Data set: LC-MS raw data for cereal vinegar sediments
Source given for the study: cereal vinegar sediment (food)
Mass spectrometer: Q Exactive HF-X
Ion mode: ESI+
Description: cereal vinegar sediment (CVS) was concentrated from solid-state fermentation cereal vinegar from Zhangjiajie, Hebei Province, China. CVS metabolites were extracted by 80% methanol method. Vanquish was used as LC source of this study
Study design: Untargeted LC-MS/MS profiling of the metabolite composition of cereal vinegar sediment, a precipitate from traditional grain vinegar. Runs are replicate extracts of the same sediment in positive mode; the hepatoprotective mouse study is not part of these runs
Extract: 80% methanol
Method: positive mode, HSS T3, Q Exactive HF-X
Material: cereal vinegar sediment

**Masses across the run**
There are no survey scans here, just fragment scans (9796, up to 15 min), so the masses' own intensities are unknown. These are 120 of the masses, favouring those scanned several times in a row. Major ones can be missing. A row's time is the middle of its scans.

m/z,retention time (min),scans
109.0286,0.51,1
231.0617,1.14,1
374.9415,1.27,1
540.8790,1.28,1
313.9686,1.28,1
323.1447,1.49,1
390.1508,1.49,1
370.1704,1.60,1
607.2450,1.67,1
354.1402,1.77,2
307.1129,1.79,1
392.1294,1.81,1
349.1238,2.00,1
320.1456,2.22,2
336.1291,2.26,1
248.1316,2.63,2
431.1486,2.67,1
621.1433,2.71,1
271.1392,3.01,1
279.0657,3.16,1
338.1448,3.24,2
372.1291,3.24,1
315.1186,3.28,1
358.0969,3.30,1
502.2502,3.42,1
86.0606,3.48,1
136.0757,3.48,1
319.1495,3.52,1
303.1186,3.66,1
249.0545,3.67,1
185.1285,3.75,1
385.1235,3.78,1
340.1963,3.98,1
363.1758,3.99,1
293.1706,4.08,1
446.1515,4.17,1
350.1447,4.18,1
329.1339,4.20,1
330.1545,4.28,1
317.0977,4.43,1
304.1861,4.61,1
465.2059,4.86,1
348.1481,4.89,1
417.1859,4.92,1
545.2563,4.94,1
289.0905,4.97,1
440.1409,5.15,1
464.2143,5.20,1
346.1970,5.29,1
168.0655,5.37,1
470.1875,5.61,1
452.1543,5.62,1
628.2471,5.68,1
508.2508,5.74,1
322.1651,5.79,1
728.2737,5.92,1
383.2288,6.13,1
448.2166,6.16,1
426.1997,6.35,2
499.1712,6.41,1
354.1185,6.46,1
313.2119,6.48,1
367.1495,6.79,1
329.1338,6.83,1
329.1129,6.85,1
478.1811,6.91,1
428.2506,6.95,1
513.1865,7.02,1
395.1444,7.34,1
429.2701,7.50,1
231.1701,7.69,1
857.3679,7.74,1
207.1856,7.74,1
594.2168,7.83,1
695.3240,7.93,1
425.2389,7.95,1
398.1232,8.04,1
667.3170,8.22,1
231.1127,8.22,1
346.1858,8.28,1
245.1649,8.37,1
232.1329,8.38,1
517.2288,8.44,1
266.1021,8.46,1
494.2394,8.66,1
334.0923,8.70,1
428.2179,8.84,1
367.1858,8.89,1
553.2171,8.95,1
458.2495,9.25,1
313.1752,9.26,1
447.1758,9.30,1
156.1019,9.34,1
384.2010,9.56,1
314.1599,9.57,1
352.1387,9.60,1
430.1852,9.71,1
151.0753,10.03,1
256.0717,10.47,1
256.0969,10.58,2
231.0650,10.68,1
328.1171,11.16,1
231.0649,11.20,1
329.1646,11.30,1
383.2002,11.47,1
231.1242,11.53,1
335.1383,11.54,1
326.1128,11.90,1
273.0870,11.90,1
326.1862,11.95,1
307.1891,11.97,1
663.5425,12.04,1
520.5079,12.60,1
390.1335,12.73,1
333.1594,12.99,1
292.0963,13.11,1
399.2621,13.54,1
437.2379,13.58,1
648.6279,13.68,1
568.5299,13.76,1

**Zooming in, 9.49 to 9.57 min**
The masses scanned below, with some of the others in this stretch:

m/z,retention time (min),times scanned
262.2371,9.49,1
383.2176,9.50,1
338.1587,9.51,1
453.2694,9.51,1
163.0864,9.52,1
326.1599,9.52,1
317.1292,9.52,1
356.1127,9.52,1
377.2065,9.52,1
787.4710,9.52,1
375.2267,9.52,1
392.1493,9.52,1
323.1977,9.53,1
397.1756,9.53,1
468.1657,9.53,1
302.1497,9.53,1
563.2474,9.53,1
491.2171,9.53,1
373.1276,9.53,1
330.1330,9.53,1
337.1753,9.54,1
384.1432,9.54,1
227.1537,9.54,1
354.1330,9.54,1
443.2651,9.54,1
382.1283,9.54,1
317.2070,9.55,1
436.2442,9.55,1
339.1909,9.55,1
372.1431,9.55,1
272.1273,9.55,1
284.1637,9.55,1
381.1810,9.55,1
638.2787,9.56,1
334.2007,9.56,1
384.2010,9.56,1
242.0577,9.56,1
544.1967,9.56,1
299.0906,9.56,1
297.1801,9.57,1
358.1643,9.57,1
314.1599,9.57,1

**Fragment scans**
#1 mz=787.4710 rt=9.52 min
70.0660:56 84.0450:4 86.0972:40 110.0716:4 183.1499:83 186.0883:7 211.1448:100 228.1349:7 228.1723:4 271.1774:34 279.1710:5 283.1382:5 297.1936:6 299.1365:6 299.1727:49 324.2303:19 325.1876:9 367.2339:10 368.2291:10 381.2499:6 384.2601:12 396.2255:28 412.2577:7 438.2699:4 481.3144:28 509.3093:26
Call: Ion C39H63N8O9+, likely [M+H]+ of C39H62N8O9; structure open.
Annotated peaks:
  509.3093 = C24H41N6O6+
  438.2699 = C16H36N7O7+
  412.2577 = C19H34N5O5+
  384.2601 = C17H38NO8+
  368.2291 = C16H34NO8+
  367.2339 = C17H35O8+
  324.2303 = C17H30N3O3+
  299.1727 = C13H23N4O4+
  297.1936 = C14H25N4O3+
  283.1382 = C7H19N6O6+
  279.1710 = C15H23N2O3+
  271.1774 = C12H23N4O3+
  228.1723 = C11H22N3O2+
  228.1349 = C10H18N3O3+
  211.1448 = C11H19N2O2+
  186.0883 = C7H12N3O3+
  183.1499 = C10H19N2O+
  110.0716 = C5H8N3+
  86.0972 = C5H12N+
  84.0450 = C4H6NO+
  70.0660 = C4H8N+

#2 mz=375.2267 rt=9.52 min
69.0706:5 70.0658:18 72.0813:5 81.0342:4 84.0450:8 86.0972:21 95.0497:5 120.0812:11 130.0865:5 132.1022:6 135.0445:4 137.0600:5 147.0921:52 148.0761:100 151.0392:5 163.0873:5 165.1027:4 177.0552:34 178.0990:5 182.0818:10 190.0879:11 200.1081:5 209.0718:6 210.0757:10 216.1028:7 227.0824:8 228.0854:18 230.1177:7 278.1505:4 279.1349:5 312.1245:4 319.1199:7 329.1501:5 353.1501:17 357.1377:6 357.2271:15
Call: Small ions: 147.0921 C9H11N2+, 132.1022 C6H14NO2+, 120.0812 C8H10N+, 86.0972 C5H12N+, 84.0450 C4H6NO+, 70.0658 C4H8N+. Often a marker: 86.0972 (leucine or isoleucine immonium), 70.0658 (proline immonium); isomers are possible. Candidate ion formulas, none certain: C21H31N2O4+ 0.11. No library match.

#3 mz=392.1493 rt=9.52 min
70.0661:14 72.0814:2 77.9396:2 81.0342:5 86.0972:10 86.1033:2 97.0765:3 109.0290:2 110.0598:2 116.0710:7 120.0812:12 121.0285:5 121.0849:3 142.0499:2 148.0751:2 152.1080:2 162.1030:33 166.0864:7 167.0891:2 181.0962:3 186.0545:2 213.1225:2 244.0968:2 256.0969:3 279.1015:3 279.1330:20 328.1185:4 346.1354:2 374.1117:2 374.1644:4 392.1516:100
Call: Small ions: 162.1030 C9H12N3+, 152.1080 C9H14NO+, 142.0499 C6H8NO3+, 120.0812 C8H10N+, 116.0710 C5H10NO2+, 109.0290 C6H5O2+, 97.0765 C5H9N2+, 86.0972 C5H12N+, 81.0342 C5H5O+, 72.0814 C4H10N+, 70.0661 C4H8N+. Often a marker: 120.0812 (phenylalanine immonium), 86.0972 (leucine or isoleucine immonium), 70.0661 (proline immonium); isomers are possible. No formula scored well. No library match.

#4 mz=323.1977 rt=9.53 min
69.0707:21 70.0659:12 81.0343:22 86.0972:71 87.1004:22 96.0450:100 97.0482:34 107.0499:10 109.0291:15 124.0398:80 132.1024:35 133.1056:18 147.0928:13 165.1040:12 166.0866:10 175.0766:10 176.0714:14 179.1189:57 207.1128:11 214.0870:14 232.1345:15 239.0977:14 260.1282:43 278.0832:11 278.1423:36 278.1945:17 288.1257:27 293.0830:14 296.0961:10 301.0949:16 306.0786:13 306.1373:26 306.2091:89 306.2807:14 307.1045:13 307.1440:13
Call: Best ion formula, uncertain: C17H27N2O4+. A better scan would help confirm this.
Annotated peaks:
  232.1345 = C14H18NO2+ (C3H9NO2 lost)
  207.1128 = C11H15N2O2+
  179.1189 = C10H15N2O+
  176.0714 = C10H10NO2+
  175.0766 = C11H11O2+
  166.0866 = C9H12NO2+
  147.0928 = C9H11N2+
  132.1024 = C6H14NO2+
  124.0398 = C6H6NO2+
  109.0291 = C6H5O2+
  107.0499 = C7H7O+
  96.0450 = C5H6NO+
  86.0972 = C5H12N+
  81.0343 = C5H5O+
  70.0659 = C4H8N+
  69.0707 = C5H9+

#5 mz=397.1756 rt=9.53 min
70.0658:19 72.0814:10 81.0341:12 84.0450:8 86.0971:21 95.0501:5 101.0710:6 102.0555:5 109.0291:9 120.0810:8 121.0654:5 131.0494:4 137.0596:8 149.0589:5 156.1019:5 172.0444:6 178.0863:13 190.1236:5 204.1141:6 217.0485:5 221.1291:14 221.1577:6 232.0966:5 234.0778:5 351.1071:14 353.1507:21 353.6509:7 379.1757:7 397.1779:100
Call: Best ion formula, uncertain: C22H25N2O5+.
Annotated peaks:
  397.1779 = precursor
  353.1507 = C20H21N2O4+ (C2H4O lost)
  234.0778 = C12H12NO4+
  221.1291 = C12H17N2O2+
  190.1236 = C12H16NO+
  178.0863 = C10H12NO2+
  156.1019 = C8H14NO2+
  137.0596 = C8H9O2+
  131.0494 = C9H7O+
  121.0654 = C8H9O+
  120.0810 = C8H10N+
  109.0291 = C6H5O2+
  102.0555 = C4H8NO2+
  101.0710 = C4H9N2O+
  95.0501 = C6H7O+
  86.0971 = C5H12N+
  84.0450 = C4H6NO+
  81.0341 = C5H5O+
  72.0814 = C4H10N+
  70.0658 = C4H8N+

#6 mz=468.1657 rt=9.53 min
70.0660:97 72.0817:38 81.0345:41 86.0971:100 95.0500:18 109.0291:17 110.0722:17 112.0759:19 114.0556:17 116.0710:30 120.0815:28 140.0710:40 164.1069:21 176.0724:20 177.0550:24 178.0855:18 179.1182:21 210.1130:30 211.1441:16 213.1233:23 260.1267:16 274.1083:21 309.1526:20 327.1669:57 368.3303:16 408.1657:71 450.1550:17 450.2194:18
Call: Small ions: 140.0710 C7H10NO2+, 120.0815 C8H10N+, 116.0710 C5H10NO2+, 114.0556 C5H8NO2+, 112.0759 C6H10NO+, 109.0291 C6H5O2+, 95.0500 C6H7O+, 86.0971 C5H12N+, 81.0345 C5H5O+, 72.0817 C4H10N+, 70.0660 C4H8N+. Often a marker: 120.0815 (phenylalanine immonium), 86.0971 (leucine or isoleucine immonium), 70.0660 (proline immonium); isomers are possible. No formula scored well. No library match.

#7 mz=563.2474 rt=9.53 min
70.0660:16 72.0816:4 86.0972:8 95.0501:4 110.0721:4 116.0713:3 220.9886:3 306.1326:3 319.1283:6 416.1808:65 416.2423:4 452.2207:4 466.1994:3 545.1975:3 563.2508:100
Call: Ion C28H36N4NaO7+, likely [M+Na]+ of C28H36N4O7; structure open.
Annotated peaks:
  563.2508 = precursor
  466.1994 = C25H28N3O6+ (C3H8NNaO lost)
  452.2207 = C25H30N3O5+
  416.1808 = C19H27N3NaO6+
  319.1283 = C14H20N2NaO5+
  306.1326 = C14H21NNaO5+
  116.0713 = C5H10NO2+
  110.0721 = C5H8N3+
  95.0501 = C6H7O+
  86.0972 = C5H12N+
  72.0816 = C4H10N+
  70.0660 = C4H8N+

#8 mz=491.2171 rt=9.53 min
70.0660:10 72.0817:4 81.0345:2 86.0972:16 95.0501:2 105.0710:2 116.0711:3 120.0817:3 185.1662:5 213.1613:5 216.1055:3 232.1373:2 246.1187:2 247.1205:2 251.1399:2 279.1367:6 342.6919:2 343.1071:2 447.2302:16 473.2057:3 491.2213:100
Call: Mass differences fit CO2 to 447.2302. Small ions: 120.0817 C8H10N+, 116.0711 C5H10NO2+, 105.0710 C8H9+, 95.0501 C6H7O+, 86.0972 C5H12N+, 81.0345 C5H5O+, 72.0817 C4H10N+, 70.0660 C4H8N+. Often a marker: 120.0817 (phenylalanine immonium), 86.0972 (leucine or isoleucine immonium), 70.0660 (proline immonium); isomers are possible. Candidate ion formulas, none certain: C20H35N4O8S+ 0.11. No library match.

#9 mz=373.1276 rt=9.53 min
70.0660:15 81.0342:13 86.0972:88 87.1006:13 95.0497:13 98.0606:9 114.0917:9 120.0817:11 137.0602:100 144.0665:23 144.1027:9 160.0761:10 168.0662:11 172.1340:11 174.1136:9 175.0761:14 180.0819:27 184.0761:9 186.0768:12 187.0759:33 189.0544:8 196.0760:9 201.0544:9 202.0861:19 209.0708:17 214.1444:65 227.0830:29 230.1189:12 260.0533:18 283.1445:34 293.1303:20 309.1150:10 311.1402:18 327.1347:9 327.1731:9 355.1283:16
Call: Small ions: 174.1136 C8H16NO3+, 172.1340 C9H18NO2+, 168.0662 C8H10NO3+, 144.1027 C7H14NO2+, 144.0665 C6H10NO3+, 120.0817 C8H10N+, 114.0917 C6H12NO+, 98.0606 C5H8NO+, 95.0497 C6H7O+, 86.0972 C5H12N+, 81.0342 C5H5O+, 70.0660 C4H8N+. Often a marker: 70.0660 (proline immonium); isomers are possible. No formula scored well. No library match.

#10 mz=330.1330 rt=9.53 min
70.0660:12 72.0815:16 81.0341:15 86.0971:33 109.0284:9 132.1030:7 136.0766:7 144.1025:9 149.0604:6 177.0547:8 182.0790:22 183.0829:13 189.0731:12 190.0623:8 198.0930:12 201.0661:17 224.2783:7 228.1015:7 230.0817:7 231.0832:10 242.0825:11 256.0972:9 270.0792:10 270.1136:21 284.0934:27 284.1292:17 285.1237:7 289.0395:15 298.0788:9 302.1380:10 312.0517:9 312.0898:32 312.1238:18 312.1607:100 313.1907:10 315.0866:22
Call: Mass differences fit H2O to 312.1238, CH2O2 to 284.1292, C2H6O to 284.0934, C2H4O2 to 270.1136. Small ions: 144.1025 C7H14NO2+, 136.0766 C8H10NO+, 132.1030 C6H14NO2+, 86.0971 C5H12N+, 81.0341 C5H5O+, 72.0815 C4H10N+, 70.0660 C4H8N+. Often a marker: 86.0971 (leucine or isoleucine immonium); isomers are possible. No formula scored well. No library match.

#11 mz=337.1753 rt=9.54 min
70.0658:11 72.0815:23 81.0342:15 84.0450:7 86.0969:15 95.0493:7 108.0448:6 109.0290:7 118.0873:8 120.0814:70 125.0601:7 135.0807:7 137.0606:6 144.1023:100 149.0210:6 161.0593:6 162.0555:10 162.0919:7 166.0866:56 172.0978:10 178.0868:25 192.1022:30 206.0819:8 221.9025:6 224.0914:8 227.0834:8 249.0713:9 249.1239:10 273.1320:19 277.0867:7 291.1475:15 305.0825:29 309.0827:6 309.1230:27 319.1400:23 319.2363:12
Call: Ion C17H25N2O5+, likely [M+H]+ of C17H24N2O5; structure open. Likely class: Carboxylic acids and derivatives.
Annotated peaks:
  291.1475 = C16H21NO4+•
  249.1239 = C13H17N2O3+ (C4H8O2 lost)
  206.0819 = C11H12NO3+
  192.1022 = C11H14NO2+
  178.0868 = C10H12NO2+
  172.0978 = C8H14NO3+
  166.0866 = C9H12NO2+
  162.0919 = C10H12NO+
  162.0555 = C9H8NO2+
  144.1023 = C7H14NO2+
  137.0606 = C8H9O2+
  135.0807 = C9H11O+
  125.0601 = C7H9O2+
  120.0814 = C8H10N+
  118.0873 = C5H12NO2+
  109.0290 = C6H5O2+
  108.0448 = C6H6NO+
  95.0493 = C6H7O+
  86.0969 = C5H12N+
  84.0450 = C4H6NO+
  81.0342 = C5H5O+
  72.0815 = C4H10N+
  70.0658 = C4H8N+

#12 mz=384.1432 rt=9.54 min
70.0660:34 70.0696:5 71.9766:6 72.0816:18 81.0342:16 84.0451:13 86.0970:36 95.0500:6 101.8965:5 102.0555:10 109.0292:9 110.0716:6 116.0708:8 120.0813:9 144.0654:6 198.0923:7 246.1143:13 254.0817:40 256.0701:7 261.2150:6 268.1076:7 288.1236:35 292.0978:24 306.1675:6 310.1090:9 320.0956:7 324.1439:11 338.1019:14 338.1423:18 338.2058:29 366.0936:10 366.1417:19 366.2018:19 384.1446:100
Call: Mass differences fit C2H6O to 338.1019. Small ions: 120.0813 C8H10N+, 116.0708 C5H10NO2+, 110.0716 C5H8N3+, 109.0292 C6H5O2+, 102.0555 C4H8NO2+, 95.0500 C6H7O+, 86.0970 C5H12N+, 84.0451 C4H6NO+, 81.0342 C5H5O+, 72.0816 C4H10N+, 70.0660 C4H8N+. Often a marker: 120.0813 (phenylalanine immonium), 110.0716 (histidine immonium), 86.0970 (leucine or isoleucine immonium); isomers are possible. Candidate ion formulas, none certain: C21H22NO6+ 0.27. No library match.

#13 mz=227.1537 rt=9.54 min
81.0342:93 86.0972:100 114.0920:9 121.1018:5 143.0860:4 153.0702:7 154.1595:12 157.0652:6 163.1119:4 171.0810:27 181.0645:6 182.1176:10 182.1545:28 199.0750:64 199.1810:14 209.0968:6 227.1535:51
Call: Small ions: 154.1595 C10H20N+, 121.1018 C9H13+, 86.0972 C5H12N+. Often a marker: 86.0972 (leucine or isoleucine immonium); isomers are possible. No formula scored well. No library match.

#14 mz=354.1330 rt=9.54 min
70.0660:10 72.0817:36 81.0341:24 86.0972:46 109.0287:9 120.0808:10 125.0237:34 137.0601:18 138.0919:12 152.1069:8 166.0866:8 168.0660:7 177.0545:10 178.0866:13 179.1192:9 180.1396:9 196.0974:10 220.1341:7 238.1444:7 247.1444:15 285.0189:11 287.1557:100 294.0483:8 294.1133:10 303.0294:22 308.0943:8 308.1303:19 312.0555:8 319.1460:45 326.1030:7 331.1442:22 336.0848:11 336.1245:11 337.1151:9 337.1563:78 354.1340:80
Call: Best ion formula, uncertain: C20H20NO5+. Possibly formed in the source.

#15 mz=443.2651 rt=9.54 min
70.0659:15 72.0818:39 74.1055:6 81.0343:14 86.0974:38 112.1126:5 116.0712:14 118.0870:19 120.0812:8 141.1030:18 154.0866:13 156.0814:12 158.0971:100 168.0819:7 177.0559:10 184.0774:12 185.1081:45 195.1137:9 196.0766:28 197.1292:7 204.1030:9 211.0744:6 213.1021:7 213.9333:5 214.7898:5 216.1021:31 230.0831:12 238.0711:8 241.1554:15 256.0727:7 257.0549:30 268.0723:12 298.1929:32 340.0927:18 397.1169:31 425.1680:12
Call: Small ions: 158.0971 C11H12N+, 156.0814 C11H10N+, 154.0866 C8H12NO2+, 141.1030 C7H13N2O+, 120.0812 C8H10N+, 118.0870 C5H12NO2+, 116.0712 C5H10NO2+, 112.1126 C7H14N+, 86.0974 C5H12N+, 81.0343 C5H5O+, 70.0659 C4H8N+. Often a marker: 86.0974 (leucine or isoleucine immonium), 70.0659 (proline immonium); isomers are possible. No formula scored well. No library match.

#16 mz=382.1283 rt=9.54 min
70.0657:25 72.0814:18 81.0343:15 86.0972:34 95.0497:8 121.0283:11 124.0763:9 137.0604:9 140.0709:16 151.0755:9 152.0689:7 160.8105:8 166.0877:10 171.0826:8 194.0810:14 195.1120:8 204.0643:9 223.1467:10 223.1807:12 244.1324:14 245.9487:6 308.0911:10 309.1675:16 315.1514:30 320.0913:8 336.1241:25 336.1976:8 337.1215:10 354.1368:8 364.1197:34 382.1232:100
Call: Mass differences fit H2O to 364.1197, CH2O2 to 336.1241. Small ions: 140.0709 C7H10NO2+, 124.0763 C7H10NO+, 95.0497 C6H7O+, 86.0972 C5H12N+, 81.0343 C5H5O+, 72.0814 C4H10N+, 70.0657 C4H8N+. Often a marker: 86.0972 (leucine or isoleucine immonium), 70.0657 (proline immonium); isomers are possible. No formula scored well. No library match.

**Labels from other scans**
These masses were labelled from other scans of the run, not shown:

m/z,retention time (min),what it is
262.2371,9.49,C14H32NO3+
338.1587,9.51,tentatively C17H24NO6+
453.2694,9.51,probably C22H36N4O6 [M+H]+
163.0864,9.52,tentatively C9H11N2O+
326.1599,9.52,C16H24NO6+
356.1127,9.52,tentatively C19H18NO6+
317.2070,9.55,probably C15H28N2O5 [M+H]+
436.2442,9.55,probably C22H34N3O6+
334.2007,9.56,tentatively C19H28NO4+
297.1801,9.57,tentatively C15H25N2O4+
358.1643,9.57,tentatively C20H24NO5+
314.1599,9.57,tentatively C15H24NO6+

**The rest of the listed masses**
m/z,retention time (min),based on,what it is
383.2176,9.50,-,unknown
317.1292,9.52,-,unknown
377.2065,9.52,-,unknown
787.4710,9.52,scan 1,probably C39H62N8O9 [M+H]+
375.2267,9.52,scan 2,unknown
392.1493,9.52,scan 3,unknown
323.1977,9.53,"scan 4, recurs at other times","tentatively C17H27N2O4+ (perhaps background, or a peak's tail)"
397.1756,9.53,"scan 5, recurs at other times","tentatively C22H25N2O5+ (perhaps background, or a peak's tail)"
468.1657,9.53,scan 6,unknown
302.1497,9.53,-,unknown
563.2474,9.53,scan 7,probably C28H36N4O7 [M+Na]+
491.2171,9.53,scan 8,unknown
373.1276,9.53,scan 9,unknown
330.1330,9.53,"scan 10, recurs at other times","unknown (perhaps background, or a peak's tail)"
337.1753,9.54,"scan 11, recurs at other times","probably C17H24N2O5 [M+H]+ (perhaps background, or a peak's tail)"
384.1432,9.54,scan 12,unknown
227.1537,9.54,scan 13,unknown
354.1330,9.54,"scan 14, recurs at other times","tentatively C20H20NO5+ (perhaps background, or a peak's tail)"
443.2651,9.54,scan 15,unknown
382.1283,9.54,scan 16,unknown
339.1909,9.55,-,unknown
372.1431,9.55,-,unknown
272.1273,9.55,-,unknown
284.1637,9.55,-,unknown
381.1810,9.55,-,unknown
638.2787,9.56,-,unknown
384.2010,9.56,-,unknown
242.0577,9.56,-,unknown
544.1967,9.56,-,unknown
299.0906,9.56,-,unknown